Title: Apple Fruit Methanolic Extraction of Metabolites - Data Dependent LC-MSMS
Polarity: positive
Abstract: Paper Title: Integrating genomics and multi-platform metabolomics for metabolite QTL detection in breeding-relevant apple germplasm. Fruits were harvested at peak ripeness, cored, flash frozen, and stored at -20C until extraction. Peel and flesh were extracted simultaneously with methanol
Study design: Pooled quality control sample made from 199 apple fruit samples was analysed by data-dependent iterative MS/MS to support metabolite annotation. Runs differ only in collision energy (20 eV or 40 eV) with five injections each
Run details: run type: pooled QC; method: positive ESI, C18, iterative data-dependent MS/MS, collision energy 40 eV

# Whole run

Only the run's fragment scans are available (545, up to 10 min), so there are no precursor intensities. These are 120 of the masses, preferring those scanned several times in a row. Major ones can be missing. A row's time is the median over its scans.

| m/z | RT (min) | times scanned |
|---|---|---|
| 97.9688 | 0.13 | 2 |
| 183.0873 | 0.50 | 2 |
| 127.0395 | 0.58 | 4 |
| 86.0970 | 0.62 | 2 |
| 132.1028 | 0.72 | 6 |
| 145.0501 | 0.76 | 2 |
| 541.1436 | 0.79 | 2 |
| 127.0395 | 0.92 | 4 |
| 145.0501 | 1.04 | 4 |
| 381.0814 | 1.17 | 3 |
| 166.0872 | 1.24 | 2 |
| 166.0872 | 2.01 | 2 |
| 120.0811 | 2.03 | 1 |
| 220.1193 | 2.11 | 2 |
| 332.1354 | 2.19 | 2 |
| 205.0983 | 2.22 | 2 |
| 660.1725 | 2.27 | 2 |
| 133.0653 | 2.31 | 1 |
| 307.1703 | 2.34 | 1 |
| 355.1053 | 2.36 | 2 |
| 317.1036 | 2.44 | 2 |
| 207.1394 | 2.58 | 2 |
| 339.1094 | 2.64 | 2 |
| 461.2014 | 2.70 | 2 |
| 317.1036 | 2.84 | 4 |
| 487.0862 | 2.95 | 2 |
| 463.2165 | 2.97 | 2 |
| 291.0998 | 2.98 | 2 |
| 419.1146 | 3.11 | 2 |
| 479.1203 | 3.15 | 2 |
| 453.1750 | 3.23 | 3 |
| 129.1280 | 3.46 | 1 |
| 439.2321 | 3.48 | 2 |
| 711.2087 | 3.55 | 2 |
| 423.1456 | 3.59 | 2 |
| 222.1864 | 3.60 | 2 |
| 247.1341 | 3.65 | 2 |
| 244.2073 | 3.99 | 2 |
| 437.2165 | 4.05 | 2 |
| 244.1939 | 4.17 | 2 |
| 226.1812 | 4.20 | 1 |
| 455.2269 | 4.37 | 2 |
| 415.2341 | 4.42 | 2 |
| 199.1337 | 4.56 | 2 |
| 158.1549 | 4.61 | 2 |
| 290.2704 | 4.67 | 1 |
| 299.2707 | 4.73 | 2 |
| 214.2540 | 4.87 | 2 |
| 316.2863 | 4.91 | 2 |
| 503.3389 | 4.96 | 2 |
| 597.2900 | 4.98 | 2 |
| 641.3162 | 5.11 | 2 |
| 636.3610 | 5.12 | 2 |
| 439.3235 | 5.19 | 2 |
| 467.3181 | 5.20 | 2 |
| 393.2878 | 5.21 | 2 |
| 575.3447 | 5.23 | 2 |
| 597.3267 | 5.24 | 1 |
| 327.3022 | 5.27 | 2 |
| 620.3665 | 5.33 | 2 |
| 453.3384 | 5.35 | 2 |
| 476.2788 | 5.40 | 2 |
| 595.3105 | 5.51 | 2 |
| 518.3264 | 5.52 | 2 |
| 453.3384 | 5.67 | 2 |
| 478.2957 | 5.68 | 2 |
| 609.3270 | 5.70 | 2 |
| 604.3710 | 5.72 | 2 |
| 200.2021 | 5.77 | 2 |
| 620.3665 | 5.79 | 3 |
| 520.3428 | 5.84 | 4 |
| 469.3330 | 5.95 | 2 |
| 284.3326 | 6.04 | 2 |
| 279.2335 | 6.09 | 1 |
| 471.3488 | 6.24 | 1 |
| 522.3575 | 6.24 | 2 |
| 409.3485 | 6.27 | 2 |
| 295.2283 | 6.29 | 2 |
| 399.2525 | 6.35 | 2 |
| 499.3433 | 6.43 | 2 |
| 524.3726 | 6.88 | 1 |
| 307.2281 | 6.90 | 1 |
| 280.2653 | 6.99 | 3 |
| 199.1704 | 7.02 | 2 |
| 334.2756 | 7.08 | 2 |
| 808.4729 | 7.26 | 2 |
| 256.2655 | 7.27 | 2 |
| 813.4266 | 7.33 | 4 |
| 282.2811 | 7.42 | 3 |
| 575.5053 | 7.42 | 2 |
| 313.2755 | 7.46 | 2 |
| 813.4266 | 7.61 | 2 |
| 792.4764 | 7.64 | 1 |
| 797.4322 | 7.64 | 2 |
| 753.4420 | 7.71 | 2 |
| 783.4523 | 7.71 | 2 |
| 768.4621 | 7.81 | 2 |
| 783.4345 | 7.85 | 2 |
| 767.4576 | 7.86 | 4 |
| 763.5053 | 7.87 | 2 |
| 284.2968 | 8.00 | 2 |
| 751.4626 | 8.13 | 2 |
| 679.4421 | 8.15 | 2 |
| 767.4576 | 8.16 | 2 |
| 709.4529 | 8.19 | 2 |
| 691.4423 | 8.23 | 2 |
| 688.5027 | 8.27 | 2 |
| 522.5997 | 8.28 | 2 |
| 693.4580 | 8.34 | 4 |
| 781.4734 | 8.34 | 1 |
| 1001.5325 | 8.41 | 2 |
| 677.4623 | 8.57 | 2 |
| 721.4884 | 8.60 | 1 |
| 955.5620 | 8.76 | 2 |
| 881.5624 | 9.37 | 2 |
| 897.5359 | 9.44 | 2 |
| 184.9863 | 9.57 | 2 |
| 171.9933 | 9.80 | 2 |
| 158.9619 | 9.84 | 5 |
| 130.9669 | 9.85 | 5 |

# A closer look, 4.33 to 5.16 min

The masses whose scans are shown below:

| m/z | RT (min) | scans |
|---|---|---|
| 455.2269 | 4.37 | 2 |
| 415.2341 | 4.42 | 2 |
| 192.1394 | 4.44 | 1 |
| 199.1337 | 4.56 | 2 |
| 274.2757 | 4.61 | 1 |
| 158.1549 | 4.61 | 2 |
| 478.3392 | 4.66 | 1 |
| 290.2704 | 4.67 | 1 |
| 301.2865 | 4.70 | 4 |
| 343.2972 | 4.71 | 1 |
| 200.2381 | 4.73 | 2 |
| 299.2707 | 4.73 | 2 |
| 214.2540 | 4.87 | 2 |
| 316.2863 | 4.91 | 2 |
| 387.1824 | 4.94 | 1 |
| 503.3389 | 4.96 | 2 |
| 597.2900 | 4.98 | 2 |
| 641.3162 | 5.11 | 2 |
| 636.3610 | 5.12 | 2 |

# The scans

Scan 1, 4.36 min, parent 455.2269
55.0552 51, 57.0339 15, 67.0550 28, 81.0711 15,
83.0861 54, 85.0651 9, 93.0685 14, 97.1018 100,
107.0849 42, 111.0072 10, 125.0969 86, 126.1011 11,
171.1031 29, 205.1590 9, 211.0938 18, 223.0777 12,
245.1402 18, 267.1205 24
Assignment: By mass alone: 125.0969 C8H13O+, 111.0072 C5H3O3+, 107.0849 C8H11+, 97.1018 C7H13+, 85.0651 C5H9O+, 83.0861 C6H11+, 67.0550 C5H7+, 57.0339 C3H5O+.

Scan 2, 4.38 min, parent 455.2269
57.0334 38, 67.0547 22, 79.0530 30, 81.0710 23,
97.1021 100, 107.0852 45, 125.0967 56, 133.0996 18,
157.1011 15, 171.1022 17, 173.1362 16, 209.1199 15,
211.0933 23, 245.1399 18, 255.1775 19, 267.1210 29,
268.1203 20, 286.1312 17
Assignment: By mass alone: 171.1022 C9H15O3+, 157.1011 C12H13+, 125.0967 C8H13O+, 107.0852 C8H11+, 97.1021 C7H13+, 67.0547 C5H7+, 57.0334 C3H5O+.

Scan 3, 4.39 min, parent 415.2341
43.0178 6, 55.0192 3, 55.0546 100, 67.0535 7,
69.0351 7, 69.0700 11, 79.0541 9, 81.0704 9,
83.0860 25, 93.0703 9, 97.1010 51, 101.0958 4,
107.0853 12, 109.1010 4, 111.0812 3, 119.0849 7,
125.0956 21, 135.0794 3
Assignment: Ion formula probably C21H35O8+. A better scan would help confirm this. Confidence 0.88.
Peak assignments:
- 43.0178 = C2H3O+
- 55.0546 = C4H7+
- 67.0535 = C5H7+
- 69.0700 = C5H9+
- 79.0541 = C6H7+
- 81.0704 = C6H9+
- 83.0860 = C6H11+
- 93.0703 = C7H9+
- 97.1010 = C7H13+
- 107.0853 = C8H11+
- 109.1010 = C8H13+
- 119.0849 = C9H11+
- 125.0956 = C8H13O+

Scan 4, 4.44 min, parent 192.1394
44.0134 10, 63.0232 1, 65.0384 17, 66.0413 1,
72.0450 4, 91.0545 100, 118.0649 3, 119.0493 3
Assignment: C12H18NO+; most likely C12H17NO as [M+H]+. No structure assigned. Confidence 1.00.
Peak assignments:
- 44.0134 = CH2NO+ (C11H16 lost)
- 65.0384 = C5H5+ (C7H13NO lost)
- 91.0545 = C7H7+ (C5H11NO lost)
Chance of each structure for C12H17NO [M+H]+:
- DEET, CCN(CC)C(=O)c1cccc(C)c1, p=0.32
- other, p=0.68

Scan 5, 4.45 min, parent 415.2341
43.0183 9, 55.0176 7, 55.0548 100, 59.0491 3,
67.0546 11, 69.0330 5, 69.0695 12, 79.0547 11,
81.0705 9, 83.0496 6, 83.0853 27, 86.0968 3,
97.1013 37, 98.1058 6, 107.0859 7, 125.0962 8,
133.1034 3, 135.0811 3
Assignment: Ion formula probably C21H35O8+. A better scan would help confirm this. Confidence 0.90.
Peak assignments:
- 43.0183 = C2H3O+
- 55.0176 = C3H3O+
- 55.0548 = C4H7+
- 67.0546 = C5H7+
- 69.0330 = C4H5O+
- 69.0695 = C5H9+
- 79.0547 = C6H7+
- 81.0705 = C6H9+
- 83.0496 = C5H7O+
- 83.0853 = C6H11+
- 97.1013 = C7H13+
- 107.0859 = C8H11+
- 125.0962 = C8H13O+

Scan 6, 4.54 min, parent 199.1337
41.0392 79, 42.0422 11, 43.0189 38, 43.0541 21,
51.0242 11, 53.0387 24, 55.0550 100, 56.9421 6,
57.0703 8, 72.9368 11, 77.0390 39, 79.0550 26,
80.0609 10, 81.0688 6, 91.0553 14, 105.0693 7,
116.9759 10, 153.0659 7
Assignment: C11H19O3+; most likely C11H18O3 as [M+H]+. No structure assigned. Confidence 0.72.
Peak assignments:
- 41.0392 = C3H5+ (C8H14O3 lost)
- 43.0189 = C2H3O+ (C9H16O2 lost)
- 43.0541 = C3H7+ (C8H12O3 lost)
- 53.0387 = C4H5+ (C7H14O3 lost)
- 55.0550 = C4H7+ (C7H12O3 lost)
- 57.0703 = C4H9+ (C7H10O3 lost)
- 77.0390 = C6H5+
- 79.0550 = C6H7+ (C5H12O3 lost)
- 91.0553 = C7H7+
- 105.0693 = C8H9+

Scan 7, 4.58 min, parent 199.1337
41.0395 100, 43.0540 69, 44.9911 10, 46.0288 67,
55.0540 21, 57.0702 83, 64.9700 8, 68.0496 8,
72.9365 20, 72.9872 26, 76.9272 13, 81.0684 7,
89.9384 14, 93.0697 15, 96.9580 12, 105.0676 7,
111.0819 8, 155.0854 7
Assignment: Composition C11H19O3+; not identified further. A better scan would help confirm this. Confidence 0.91.
Peak assignments:
- 41.0395 = C3H5+ (C8H14O3 lost)
- 43.0540 = C3H7+ (C8H12O3 lost)
- 55.0540 = C4H7+ (C7H12O3 lost)
- 57.0702 = C4H9+ (C7H10O3 lost)
- 93.0697 = C7H9+ (C4H10O3 lost)

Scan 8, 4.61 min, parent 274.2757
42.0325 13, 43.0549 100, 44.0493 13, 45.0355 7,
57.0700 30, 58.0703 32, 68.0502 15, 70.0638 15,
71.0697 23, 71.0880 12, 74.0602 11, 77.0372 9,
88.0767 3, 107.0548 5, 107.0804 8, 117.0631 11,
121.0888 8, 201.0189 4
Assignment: Tentatively Lauryldiethanolamine, CCCCCCCCCCCCN(CCO)CCO or a related isomer (C16H35NO2, [M+H]+). Confidence 0.58.
Peak assignments:
- 43.0549 = C3H7+
- 44.0493 = C2H6N+
- 57.0700 = C4H9+
- 68.0502 = C4H6N+
- 74.0602 = C3H8NO+
Chance of each structure:
- Lauryldiethanolamine, CCCCCCCCCCCCN(CCO)CCO as [M+H]+, p=0.34
- Palmitic acid, CCCCCCCCCCCCCCCC(=O)O as [M+NH4]+, p=0.05
- other, p=0.61

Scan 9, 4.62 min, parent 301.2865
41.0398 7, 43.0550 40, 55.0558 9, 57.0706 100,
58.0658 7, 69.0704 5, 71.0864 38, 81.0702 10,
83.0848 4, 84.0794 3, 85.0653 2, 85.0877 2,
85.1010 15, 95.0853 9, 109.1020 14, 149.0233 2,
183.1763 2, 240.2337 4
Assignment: Tentatively lauramidopropyl dimethylamine oxide, CCCCCCCCCCCC(=O)NCCC[N+](C)(C)[O-] or a related isomer (C17H36N2O2, [M+H]+). Confidence 0.51.
Peak assignments:
- 43.0550 = C3H7+
- 57.0706 = C4H9+
- 58.0658 = C3H8N+
- 69.0704 = C5H9+
- 71.0864 = C5H11+
- 81.0702 = C6H9+
- 85.1010 = C6H13+
- 95.0853 = C7H11+
- 109.1020 = C8H13+
Chance of each structure for C17H36N2O2 [M+H]+:
- lauramidopropyl dimethylamine oxide, CCCCCCCCCCCC(=O)NCCC[N+](C)(C)[O-], p=0.30
- 1-(dodecanoylamino)-N,N-dimethylpropan-1-amine oxide, CCCCCCCCCCCC(=O)NC(CC)[N+](C)(C)[O-], p=0.06
- other, p=0.64

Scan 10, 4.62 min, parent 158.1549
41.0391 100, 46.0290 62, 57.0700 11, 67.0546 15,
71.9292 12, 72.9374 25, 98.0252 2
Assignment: C9H20NO+; most likely C9H19NO as [M+H]+. No structure assigned. Confidence 0.84. Likely class: Carboxylic acids and derivatives.
Peak assignments:
- 41.0391 = C3H5+ (C6H15NO lost)
- 46.0290 = CH4NO+ (C8H16 lost)
- 57.0700 = C4H9+ (C5H11NO lost)
- 67.0546 = C5H7+

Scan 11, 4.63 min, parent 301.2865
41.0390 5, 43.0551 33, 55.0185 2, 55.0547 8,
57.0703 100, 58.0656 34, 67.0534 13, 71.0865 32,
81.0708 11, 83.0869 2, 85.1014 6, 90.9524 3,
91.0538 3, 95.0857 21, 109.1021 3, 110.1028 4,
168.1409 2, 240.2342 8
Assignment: Tentatively lauramidopropyl dimethylamine oxide, CCCCCCCCCCCC(=O)NCCC[N+](C)(C)[O-] or a related isomer (C17H36N2O2, [M+H]+). Confidence 0.51.
Peak assignments:
- 41.0390 = C3H5+
- 43.0551 = C3H7+
- 55.0547 = C4H7+
- 57.0703 = C4H9+
- 58.0656 = C3H8N+
- 67.0534 = C5H7+
- 71.0865 = C5H11+
- 81.0708 = C6H9+
- 85.1014 = C6H13+
- 95.0857 = C7H11+
Chance of each structure for C17H36N2O2 [M+H]+:
- lauramidopropyl dimethylamine oxide, CCCCCCCCCCCC(=O)NCCC[N+](C)(C)[O-], p=0.30
- 1-(dodecanoylamino)-N,N-dimethylpropan-1-amine oxide, CCCCCCCCCCCC(=O)NC(CC)[N+](C)(C)[O-], p=0.06
- other, p=0.64

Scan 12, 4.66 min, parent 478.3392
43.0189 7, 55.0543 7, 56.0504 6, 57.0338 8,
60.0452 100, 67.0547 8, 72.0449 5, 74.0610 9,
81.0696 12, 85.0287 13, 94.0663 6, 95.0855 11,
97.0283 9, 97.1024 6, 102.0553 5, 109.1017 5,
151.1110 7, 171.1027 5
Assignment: Tentatively the lipid HexCer 18:0;O2 (C24H47NO8, [M+H]+). A better scan would help confirm this. Confidence 0.56.
Peak assignments:
- 55.0543 = C4H7+
- 56.0504 = C3H6N+
- 57.0338 = C3H5O+
- 60.0452 = C2H6NO+
- 67.0547 = C5H7+
- 72.0449 = C3H6NO+
- 74.0610 = C3H8NO+
- 81.0696 = C6H9+
- 85.0287 = C4H5O2+
- 95.0855 = C7H11+
- 97.0283 = C5H5O2+
- 102.0553 = C4H8NO2+
- 109.1017 = C8H13+
- 151.1110 = C10H15O+
- 171.1027 = C9H15O3+

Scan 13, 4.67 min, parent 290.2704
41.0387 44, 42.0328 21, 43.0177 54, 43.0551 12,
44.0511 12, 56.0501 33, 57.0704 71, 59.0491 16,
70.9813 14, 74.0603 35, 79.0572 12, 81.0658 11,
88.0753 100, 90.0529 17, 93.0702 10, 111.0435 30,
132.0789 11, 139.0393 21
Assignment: C16H36NO3+; most likely C16H35NO3 as [M+H]+. No structure assigned. Confidence 0.77.
Peak assignments:
- 41.0387 = C3H5+
- 43.0177 = C2H3O+
- 43.0551 = C3H7+
- 56.0501 = C3H6N+
- 57.0704 = C4H9+
- 59.0491 = C3H7O+
- 74.0603 = C3H8NO+
- 88.0753 = C4H10NO+
- 93.0702 = C7H9+

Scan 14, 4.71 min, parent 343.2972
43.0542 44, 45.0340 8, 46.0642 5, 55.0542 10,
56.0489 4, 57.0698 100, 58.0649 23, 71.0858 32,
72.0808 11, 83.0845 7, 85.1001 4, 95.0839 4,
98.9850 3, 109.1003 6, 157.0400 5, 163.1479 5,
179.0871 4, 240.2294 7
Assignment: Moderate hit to Lauramidopropyl betaine, CCCCCCCCCCCC(=O)NCCC[N+](C)(C)CC(=O)[O-]; C19H38N2O3 as [M+H]+. The formula is firmer than the structure. Branching and double-bond position are not determined by this spectrum. Compound class: Organic acids and derivatives / Carboxylic acids and derivatives.
Peak assignments:
- 43.0542 = C3H7+
- 55.0542 = C4H7+
- 57.0698 = C4H9+
- 58.0649 = C3H8N+
- 71.0858 = C5H11+
- 109.1003 = C8H13+

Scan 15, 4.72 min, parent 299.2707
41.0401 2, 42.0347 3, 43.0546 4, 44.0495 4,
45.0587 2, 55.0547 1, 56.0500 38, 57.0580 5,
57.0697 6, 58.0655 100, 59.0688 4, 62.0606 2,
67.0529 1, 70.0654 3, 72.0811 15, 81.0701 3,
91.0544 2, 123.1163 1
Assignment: Ion formula probably C17H35N2O2+. Confidence 0.85.
Peak assignments:
- 56.0500 = C3H6N+
- 57.0697 = C4H9+
- 58.0655 = C3H8N+
- 72.0811 = C4H10N+

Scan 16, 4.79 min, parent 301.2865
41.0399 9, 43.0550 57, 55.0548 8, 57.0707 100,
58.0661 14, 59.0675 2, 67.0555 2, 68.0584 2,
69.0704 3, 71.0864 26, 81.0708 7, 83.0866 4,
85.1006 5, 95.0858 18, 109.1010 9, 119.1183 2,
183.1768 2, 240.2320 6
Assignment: Tentatively lauramidopropyl dimethylamine oxide, CCCCCCCCCCCC(=O)NCCC[N+](C)(C)[O-] or a related isomer (C17H36N2O2, [M+H]+). Confidence 0.51.
Peak assignments:
- 43.0550 = C3H7+
- 55.0548 = C4H7+
- 57.0707 = C4H9+
- 58.0661 = C3H8N+
- 71.0864 = C5H11+
- 81.0708 = C6H9+
- 83.0866 = C6H11+
- 85.1006 = C6H13+
- 95.0858 = C7H11+
- 109.1010 = C8H13+
- 240.2320 = C15H30NO+ (C2H7NO lost)
Chance of each structure for C17H36N2O2 [M+H]+:
- lauramidopropyl dimethylamine oxide, CCCCCCCCCCCC(=O)NCCC[N+](C)(C)[O-], p=0.30
- 1-(dodecanoylamino)-N,N-dimethylpropan-1-amine oxide, CCCCCCCCCCCC(=O)NC(CC)[N+](C)(C)[O-], p=0.06
- other, p=0.64

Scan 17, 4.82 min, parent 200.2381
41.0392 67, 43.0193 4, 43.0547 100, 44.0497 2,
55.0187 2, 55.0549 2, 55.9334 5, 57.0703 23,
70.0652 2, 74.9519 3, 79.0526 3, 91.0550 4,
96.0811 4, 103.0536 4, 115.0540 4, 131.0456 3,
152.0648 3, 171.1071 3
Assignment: Composition C13H30N+; not identified further. Confidence 1.00. Likely class: Organonitrogen compounds.
Peak assignments:
- 41.0392 = C3H5+
- 43.0547 = C3H7+ (C10H23N lost)
- 57.0703 = C4H9+ (C9H21N lost)

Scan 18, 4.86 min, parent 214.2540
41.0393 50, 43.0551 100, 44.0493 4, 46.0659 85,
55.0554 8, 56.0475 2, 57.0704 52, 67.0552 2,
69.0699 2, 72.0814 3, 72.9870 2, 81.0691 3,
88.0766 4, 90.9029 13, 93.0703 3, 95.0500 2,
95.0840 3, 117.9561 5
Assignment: Tentatively N,N-Dimethyldodecylamine, CCCCCCCCCCCCN(C)C or a related isomer (C14H31N, [M+H]+). Confidence 0.64. Likely class: Organonitrogen compounds.
Peak assignments:
- 41.0393 = C3H5+
- 43.0551 = C3H7+ (C11H25N lost)
- 44.0493 = C2H6N+ (C12H26 lost)
- 46.0659 = C2H8N+ (C12H24 lost)
- 57.0704 = C4H9+ (C10H23N lost)

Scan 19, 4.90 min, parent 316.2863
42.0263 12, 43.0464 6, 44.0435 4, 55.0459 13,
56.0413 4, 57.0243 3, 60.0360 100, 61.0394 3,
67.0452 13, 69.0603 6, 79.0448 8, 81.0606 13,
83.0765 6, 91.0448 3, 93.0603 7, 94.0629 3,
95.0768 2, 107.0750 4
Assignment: Ion formula probably C18H38NO3+. Much of the strong signal is not assigned to this ion.

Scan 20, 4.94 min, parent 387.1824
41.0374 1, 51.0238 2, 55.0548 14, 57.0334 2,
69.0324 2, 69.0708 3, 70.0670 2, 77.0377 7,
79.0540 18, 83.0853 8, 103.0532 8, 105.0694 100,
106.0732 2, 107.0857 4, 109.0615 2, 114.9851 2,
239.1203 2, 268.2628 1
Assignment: C22H27O6+; most likely C22H26O6 as [M+H]+. No structure assigned. Confidence 0.80.
Peak assignments:
- 55.0548 = C4H7+
- 77.0377 = C6H5+
- 79.0540 = C6H7+
- 83.0853 = C6H11+
- 105.0694 = C8H9+
Chance of each structure for C22H26O6 [M+H]+:
- Cc1ccc(C2OC3COC(c4ccc(C)cc4)OC3C(C(O)CO)O2)cc1, p=0.46
- Tofogliflozin, CCc1ccc(Cc2ccc3c(c2)C2(OC3)OC(CO)C(O)C(O)C2O)cc1, p=0.03
- other, p=0.51

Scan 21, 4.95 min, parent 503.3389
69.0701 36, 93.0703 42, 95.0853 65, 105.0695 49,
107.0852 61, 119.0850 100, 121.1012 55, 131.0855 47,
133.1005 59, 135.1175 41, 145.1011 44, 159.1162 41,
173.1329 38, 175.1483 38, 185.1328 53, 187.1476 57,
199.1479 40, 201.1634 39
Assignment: Composition C30H47O6+; not identified further. Confidence 0.99.
Peak assignments:
- 69.0701 = C5H9+
- 93.0703 = C7H9+
- 95.0853 = C7H11+
- 105.0695 = C8H9+
- 107.0852 = C8H11+
- 119.0850 = C9H11+
- 121.1012 = C9H13+
- 131.0855 = C10H11+
- 133.1005 = C10H13+
- 135.1175 = C10H15+
- 145.1011 = C11H13+
- 159.1162 = C12H15+
- 173.1329 = C13H17+
- 175.1483 = C13H19+
- 185.1328 = C14H17+
- 187.1476 = C14H19+
- 199.1479 = C15H19+
- 201.1634 = C15H21+

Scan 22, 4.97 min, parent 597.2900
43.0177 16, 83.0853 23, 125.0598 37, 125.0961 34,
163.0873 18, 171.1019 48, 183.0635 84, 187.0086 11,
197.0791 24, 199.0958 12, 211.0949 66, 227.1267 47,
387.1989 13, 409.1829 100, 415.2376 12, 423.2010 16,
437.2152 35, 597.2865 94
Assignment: Ion formula probably C28H46NaO12+.
Peak assignments:
- 43.0177 = C2H3O+
- 83.0853 = C6H11+
- 125.0598 = C7H9O2+
- 125.0961 = C8H13O+
- 171.1019 = C9H15O3+
- 183.0635 = C7H12NaO4+
- 197.0791 = C8H14NaO4+
- 199.0958 = C10H15O4+
- 211.0949 = C9H16NaO4+
- 227.1267 = C10H20NaO4+
- 387.1989 = C17H32NaO8+
- 409.1829 = C19H30NaO8+ (C9H16O4 lost)
- 597.2865 = precursor

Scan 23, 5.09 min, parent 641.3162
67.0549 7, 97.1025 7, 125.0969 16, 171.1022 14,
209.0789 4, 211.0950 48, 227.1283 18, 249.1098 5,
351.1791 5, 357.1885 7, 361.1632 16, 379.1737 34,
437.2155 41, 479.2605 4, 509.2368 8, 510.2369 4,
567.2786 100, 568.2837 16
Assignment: C30H50NaO13+; most likely C30H50O13 as [M+Na]+. No structure assigned. Confidence 0.78.
Peak assignments:
- 67.0549 = C5H7+
- 125.0969 = C8H13O+
- 171.1022 = C9H15O3+
- 209.0789 = C9H14NaO4+
- 211.0950 = C9H16NaO4+
- 227.1283 = C12H19O4+
- 249.1098 = C12H18NaO4+
- 357.1885 = C16H30NaO7+
- 361.1632 = C18H26NaO6+
- 479.2605 = C24H40NaO8+ (C6H10O5 lost)
- 509.2368 = C24H38NaO10+ (C6H12O3 lost)

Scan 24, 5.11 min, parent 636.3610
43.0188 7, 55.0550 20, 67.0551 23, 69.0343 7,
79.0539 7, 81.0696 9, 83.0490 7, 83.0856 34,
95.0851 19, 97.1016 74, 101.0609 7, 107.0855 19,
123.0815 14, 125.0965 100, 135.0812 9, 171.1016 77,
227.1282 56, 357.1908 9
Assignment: Comes out with scan 23, and together they fit one molecule, C30H50O13, as [M+Na]+ there and [M+NH4]+ here. That would make the ion C30H54NO13+.
Peak assignments:
- 43.0188 = C2H3O+
- 55.0550 = C4H7+
- 67.0551 = C5H7+
- 69.0343 = C4H5O+
- 79.0539 = C6H7+
- 81.0696 = C6H9+
- 83.0490 = C5H7O+
- 83.0856 = C6H11+
- 95.0851 = C7H11+
- 97.1016 = C7H13+
- 107.0855 = C8H11+
- 125.0965 = C8H13O+
- 135.0812 = C9H11O+
- 171.1016 = C9H15O3+
- 227.1282 = C12H19O4+
- 357.1908 = C18H29O7+

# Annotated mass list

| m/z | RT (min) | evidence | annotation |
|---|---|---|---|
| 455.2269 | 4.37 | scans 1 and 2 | unknown |
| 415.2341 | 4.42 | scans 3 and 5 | tentatively C21H35O8+ |
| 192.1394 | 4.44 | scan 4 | probably C12H17NO [M+H]+ |
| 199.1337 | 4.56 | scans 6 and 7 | probably C11H18O3 [M+H]+ |
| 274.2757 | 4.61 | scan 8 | tentatively Lauryldiethanolamine or an isomer, C16H35NO2 [M+H]+, usually a lab contaminant |
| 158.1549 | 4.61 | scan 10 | probably C9H19NO [M+H]+ |
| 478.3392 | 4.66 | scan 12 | tentatively HexCer 18:0;O2, C24H47NO8 [M+H]+ |
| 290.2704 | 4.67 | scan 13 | probably C16H35NO3 [M+H]+ |
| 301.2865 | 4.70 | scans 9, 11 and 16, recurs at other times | tentatively lauramidopropyl dimethylamine oxide or an isomer, C17H36N2O2 [M+H]+, usually a lab contaminant (perhaps background, or a peak's tail) |
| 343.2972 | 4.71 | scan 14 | tentatively Lauramidopropyl betaine or an isomer, C19H38N2O3 [M+H]+, usually a lab contaminant |
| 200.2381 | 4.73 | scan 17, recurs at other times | C13H30N+ (perhaps background, or a peak's tail) |
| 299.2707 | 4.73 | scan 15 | tentatively C17H35N2O2+ |
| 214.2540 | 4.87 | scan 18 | tentatively N,N-Dimethyldodecylamine or an isomer, C14H31N [M+H]+, usually a lab contaminant |
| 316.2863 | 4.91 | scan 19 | tentatively C18H38NO3+ (the spectrum may be mixed) |
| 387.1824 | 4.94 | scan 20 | probably C22H26O6 [M+H]+ |
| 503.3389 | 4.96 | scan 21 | C30H47O6+ |
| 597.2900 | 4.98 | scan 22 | tentatively C28H46NaO12+ |
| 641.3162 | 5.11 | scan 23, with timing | probably [M+Na]+ of the molecule that gives 636.3610 (C30H50O13) |
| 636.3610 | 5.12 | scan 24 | probably C30H50O13 [M+NH4]+ |

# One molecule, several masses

- At 5.12 min, 2 masses probably come from one molecule, C30H50O13: 636.3610 [M+NH4]+ and 641.3162 [M+Na]+.